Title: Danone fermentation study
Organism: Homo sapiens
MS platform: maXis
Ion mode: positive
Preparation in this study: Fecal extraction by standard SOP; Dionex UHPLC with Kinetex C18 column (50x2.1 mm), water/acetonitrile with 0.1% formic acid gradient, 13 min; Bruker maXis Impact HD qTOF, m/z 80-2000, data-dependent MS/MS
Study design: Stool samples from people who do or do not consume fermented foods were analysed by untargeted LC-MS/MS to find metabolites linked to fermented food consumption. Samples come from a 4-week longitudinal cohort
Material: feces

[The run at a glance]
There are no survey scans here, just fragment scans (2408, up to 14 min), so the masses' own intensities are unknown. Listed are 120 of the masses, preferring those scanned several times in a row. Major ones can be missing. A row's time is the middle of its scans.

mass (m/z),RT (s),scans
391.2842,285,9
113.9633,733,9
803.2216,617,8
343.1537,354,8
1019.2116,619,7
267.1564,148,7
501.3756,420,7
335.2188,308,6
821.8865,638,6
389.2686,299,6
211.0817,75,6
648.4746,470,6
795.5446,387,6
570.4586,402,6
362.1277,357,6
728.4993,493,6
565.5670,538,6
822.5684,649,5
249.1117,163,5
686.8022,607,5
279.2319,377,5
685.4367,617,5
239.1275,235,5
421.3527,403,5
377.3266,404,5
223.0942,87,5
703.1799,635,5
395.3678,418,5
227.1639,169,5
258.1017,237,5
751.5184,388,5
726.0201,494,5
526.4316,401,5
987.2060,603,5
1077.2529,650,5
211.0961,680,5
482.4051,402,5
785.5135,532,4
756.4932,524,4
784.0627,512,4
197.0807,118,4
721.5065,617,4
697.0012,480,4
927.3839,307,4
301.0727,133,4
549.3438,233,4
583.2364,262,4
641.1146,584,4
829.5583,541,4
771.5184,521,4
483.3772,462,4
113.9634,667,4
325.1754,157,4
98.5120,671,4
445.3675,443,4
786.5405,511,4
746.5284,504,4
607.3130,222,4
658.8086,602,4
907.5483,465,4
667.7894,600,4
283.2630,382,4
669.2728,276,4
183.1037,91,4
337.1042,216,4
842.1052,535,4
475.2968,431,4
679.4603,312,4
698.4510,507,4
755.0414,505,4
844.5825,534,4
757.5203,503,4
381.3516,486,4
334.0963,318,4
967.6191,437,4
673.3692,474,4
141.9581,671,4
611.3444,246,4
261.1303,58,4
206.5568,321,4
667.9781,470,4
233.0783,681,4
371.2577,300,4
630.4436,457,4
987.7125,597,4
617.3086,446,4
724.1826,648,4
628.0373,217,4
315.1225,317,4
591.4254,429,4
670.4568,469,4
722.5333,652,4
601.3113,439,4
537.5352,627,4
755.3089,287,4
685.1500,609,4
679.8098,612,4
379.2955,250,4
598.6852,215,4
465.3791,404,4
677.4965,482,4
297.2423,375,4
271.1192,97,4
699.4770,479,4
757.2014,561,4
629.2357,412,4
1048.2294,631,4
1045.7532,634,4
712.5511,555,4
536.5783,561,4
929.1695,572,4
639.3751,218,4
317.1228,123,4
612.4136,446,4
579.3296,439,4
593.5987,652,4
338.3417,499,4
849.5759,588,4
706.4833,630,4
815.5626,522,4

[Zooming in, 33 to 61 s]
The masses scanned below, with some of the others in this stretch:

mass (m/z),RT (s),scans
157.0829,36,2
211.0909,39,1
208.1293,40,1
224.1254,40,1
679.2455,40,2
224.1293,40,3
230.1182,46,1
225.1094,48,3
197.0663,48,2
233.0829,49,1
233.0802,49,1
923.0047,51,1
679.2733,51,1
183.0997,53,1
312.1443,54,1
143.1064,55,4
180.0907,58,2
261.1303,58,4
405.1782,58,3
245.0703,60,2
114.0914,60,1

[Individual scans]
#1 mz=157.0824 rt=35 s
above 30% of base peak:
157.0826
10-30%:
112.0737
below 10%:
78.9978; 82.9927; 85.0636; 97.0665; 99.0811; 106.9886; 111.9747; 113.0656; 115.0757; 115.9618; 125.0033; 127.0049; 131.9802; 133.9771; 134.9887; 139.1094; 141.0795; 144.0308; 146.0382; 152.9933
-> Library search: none. No confident formula.

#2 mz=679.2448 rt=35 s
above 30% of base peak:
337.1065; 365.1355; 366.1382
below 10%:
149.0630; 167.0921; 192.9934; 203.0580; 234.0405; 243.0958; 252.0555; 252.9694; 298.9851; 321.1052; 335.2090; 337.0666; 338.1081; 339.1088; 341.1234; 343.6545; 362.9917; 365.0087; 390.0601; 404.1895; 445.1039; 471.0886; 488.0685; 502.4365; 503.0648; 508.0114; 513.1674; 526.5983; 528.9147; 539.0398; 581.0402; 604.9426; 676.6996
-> Tentative composition C35H35N8O5S+. This scan alone may not settle the call.
Possible structures for C35H34N8O5S [M+H]+ (probability):
[C-]#[N+]C(=Cc1cc2c(s1)-c1ccc(N(C)CCOC(=O)NCc3ccc(COc4nc(N)nc5nc[nH]c45)cc3)cc1C2(C)C)C(=O)OC (0.19)
COC(=O)C(C#N)=Cc1cc2c(s1)-c1ccc(N(C)CCOC(=O)NCc3ccc(COc4nc(N)nc5nc[nH]c45)cc3)cc1C2(C)C (0.08)
not listed (0.73)

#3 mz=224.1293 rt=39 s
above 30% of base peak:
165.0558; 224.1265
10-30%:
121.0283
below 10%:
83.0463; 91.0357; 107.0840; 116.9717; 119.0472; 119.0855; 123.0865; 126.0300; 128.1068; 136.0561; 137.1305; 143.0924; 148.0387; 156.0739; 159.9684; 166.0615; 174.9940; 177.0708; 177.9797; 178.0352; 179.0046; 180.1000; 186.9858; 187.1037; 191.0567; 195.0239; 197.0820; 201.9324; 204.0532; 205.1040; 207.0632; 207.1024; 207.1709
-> Composition C12H18NO3+; not identified further. This scan alone may not settle the call.

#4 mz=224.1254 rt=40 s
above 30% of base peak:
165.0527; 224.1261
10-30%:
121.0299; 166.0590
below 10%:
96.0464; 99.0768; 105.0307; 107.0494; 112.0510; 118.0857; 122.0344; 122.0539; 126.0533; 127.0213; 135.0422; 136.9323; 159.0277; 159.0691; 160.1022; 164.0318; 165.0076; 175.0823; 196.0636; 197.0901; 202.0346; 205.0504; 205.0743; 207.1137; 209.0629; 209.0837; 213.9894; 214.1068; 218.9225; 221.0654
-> Tentative composition C10H19NNaO3+. This ion alone may not settle the call.
Peak formulas, by exact mass:
224.1261 C10H19NNaO3+ precursor
165.0527 C7H10NaO3+ loss of C3H9N
135.0422 C6H8NaO2+ loss of C4H11NO
126.0533 C4H9NNaO2+ loss of C6H10O
118.0857 C5H12NO2+
107.0494 C7H7O+
105.0307 C5H6NaO+

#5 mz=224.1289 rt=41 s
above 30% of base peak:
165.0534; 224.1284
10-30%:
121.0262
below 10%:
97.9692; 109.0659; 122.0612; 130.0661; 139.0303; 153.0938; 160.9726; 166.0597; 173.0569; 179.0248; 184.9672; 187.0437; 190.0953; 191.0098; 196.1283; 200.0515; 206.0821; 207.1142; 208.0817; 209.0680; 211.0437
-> Tentative composition C12H18NO3+. This scan alone may not settle the call.

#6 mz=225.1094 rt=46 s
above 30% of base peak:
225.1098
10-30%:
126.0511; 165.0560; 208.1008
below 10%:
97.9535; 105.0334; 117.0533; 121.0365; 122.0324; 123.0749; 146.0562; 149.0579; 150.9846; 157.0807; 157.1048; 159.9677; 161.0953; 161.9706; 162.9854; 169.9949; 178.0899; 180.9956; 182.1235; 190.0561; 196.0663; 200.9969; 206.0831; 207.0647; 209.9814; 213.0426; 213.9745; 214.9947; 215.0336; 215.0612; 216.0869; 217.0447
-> Tentative composition C10H18NaO4+. This spectrum alone may not be enough to confirm it.

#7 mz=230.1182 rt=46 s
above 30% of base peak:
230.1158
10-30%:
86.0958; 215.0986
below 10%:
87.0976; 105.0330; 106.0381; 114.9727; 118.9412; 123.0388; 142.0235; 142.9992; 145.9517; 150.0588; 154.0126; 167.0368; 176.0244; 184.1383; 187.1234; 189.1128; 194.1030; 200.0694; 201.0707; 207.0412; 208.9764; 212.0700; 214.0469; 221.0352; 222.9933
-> Tentative composition C14H16NO2+. This scan alone may not settle the call.

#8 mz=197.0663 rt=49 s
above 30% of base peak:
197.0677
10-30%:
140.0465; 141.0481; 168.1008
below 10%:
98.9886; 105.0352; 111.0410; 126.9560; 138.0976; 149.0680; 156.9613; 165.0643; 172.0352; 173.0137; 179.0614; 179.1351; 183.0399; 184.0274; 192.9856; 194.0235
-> Composition C7H9N4O3+; not identified further. This scan alone may not settle the call.

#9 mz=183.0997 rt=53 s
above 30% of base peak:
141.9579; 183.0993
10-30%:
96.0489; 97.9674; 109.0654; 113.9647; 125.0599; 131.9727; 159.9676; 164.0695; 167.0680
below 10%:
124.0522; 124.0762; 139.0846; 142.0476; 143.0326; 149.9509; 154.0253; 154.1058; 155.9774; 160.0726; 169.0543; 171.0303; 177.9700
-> Likely inorganic or metal-containing ion. This scan alone may not settle the call.

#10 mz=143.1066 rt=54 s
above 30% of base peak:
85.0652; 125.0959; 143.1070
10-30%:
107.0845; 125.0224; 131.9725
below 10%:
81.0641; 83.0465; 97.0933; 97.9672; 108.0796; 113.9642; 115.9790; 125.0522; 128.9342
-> Ion C8H15O2+, likely [M+H]+ of C8H14O2; structure open. This scan alone may not settle the call.
Possible structures for C8H14O2 [M+H]+ (probability):
gamma-Octanolactone, CCCCC1CCC(=O)O1 (0.11)
1-(2-methyloxolan-2-yl)prop-2-en-1-ol, C=CC(O)C1(C)CCCO1 (0.04)
not listed (0.85)
Peak formulas, by exact mass:
143.1070 C8H15O2+ precursor
125.0959 C8H13O+ loss of H2O
107.0845 C8H11+ loss of 2 H2O
85.0652 C5H9O+ loss of C3H6O

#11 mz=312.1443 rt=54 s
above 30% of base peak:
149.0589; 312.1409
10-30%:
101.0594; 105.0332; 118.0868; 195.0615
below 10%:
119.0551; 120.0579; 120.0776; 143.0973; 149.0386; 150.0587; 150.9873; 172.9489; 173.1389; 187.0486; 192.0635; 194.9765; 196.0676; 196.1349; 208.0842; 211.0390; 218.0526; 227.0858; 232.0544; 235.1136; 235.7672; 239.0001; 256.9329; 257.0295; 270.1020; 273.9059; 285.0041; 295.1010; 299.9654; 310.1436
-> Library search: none. Candidate ion formulas, none certain: C15H22NO6+, score 0.41. Low-mass fragments fit 173.1389 C7H17N4O+, 118.0868 C5H12NO2+.

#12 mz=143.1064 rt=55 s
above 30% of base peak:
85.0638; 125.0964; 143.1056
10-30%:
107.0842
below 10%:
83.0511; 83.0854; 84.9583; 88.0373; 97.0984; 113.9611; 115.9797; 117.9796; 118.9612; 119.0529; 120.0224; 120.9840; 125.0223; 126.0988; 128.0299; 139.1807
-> Ion C8H15O2+, likely [M+H]+ of C8H14O2; structure open. This scan alone may not settle the call.
Peak formulas, by exact mass:
143.1056 C8H15O2+ precursor
125.0964 C8H13O+ loss of H2O
85.0638 C5H9O+ loss of C3H6O
83.0854 C6H11+ loss of C2H4O2

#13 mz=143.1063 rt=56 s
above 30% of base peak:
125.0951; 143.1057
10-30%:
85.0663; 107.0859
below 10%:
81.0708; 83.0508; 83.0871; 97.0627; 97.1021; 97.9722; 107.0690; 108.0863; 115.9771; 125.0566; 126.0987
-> Ion C8H15O2+, likely [M+H]+ of C8H14O2; structure open. This scan alone may not settle the call.
Possible structures for C8H14O2 [M+H]+ (probability):
gamma-Octanolactone, CCCCC1CCC(=O)O1 (0.09)
3,6-Octanedione, CCC(=O)CCC(=O)CC (0.04)
6-methylheptane-2,5-dione, CC(=O)CCC(=O)C(C)C (0.03)
3-methylheptane-2,6-dione, CC(=O)CCC(C)C(C)=O (0.03)
2,5-Octanedione, CCCC(=O)CCC(C)=O (0.03)
not listed (0.78)
Peak formulas, by exact mass:
143.1057 C8H15O2+ precursor
125.0951 C8H13O+ loss of H2O
107.0859 C8H11+ loss of 2 H2O
97.1021 C7H13+ loss of CH2O2

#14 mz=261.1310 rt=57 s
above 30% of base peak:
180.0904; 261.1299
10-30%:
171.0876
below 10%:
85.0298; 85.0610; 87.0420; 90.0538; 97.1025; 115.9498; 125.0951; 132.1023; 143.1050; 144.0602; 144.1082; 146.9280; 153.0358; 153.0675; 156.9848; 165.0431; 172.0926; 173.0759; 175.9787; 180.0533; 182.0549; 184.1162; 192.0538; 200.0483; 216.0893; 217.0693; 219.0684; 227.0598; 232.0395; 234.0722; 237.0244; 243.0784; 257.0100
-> Tentative composition C10H22NaO6+. This ion alone may not settle the call.

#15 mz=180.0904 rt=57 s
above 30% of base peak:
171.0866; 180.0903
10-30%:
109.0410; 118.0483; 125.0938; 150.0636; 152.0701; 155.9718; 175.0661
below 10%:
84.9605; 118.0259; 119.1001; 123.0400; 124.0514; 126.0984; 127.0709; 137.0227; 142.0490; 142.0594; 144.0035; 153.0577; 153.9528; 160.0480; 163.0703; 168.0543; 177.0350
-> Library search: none. No confident formula.

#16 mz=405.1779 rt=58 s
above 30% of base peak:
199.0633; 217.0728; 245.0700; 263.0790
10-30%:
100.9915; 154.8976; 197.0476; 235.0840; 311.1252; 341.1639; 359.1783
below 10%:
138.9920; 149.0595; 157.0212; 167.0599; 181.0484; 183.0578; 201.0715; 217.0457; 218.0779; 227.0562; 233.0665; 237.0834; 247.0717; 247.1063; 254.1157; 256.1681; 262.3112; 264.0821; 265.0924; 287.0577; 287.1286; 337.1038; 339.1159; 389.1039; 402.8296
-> Tentative composition C22H26N2NaO4+. This scan alone may not settle the call.
Peak formulas, by exact mass:
311.1252 C17H20NaO4+ loss of C5H6N2
287.1286 C17H19O4+
263.0790 C14H12N2NaO2+
254.1157 C14H17NNaO2+
237.0834 C9H14N2NaO4+
235.0840 C13H12N2NaO+
217.0728 C13H10N2Na+
199.0633 C12H9NO2+•
197.0476 C12H7NO2+•
181.0484 C9H9O4+
167.0599 C11H7N2+
157.0212 C3H6N2NaO4+
149.0595 C9H9O2+

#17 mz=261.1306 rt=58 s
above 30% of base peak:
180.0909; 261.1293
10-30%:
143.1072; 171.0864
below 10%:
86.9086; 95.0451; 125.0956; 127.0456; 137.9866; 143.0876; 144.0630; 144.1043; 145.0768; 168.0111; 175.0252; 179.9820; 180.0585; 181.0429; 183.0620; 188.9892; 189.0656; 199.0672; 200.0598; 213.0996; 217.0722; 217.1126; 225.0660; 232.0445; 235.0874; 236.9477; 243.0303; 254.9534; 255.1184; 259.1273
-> Tentative composition C10H22NaO6+. This ion alone may not settle the call.

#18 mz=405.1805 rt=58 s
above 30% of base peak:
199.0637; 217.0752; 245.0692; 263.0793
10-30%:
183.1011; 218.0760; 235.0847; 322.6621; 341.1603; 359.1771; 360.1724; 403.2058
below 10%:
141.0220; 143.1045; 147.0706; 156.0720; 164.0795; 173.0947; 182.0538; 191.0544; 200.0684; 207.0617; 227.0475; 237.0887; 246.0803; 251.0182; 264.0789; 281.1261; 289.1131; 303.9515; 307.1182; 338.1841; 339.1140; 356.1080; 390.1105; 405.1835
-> Tentative composition C22H26N2NaO4+. This scan alone may not settle the call.
Peak formulas, by exact mass:
341.1603 C21H22N2NaO+ loss of CH2O2 + H2O
281.1261 C15H18N2NaO2+
263.0793 C14H12N2NaO2+
245.0692 C14H10N2NaO+
237.0887 C14H14NaO2+
235.0847 C13H12N2NaO+
227.0475 C15H8NaO+
217.0752 C15H9N2+
207.0617 C9H12NaO4+
183.1011 C10H15O3+

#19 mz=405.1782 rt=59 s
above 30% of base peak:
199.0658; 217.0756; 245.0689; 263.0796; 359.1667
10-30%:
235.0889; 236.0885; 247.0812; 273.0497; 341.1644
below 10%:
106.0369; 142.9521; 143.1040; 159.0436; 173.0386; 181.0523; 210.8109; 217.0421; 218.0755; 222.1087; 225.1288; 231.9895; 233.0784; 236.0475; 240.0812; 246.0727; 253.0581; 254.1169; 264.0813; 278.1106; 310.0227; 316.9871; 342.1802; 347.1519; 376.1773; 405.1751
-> Tentative composition C24H25N2O4+. This scan alone may not settle the call.

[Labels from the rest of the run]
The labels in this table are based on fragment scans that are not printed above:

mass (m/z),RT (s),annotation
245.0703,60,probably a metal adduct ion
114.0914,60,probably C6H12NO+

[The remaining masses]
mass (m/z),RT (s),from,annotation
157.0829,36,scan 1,unknown
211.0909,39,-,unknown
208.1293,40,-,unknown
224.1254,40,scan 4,tentatively C10H19NNaO3+
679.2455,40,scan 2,tentatively C35H35N8O5S+
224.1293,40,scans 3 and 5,probably C12H18NO3+
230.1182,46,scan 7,tentatively C14H16NO2+
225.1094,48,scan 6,tentatively C10H18NaO4+
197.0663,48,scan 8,probably C7H9N4O3+
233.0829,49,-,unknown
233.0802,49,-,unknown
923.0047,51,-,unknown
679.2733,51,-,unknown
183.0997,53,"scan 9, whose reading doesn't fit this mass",unknown
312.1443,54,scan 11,unknown
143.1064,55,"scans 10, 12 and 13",probably C8H14O2 [M+H]+
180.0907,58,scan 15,unknown
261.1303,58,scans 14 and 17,tentatively C10H22NaO6+
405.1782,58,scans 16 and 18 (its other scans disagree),tentatively C22H26N2NaO4+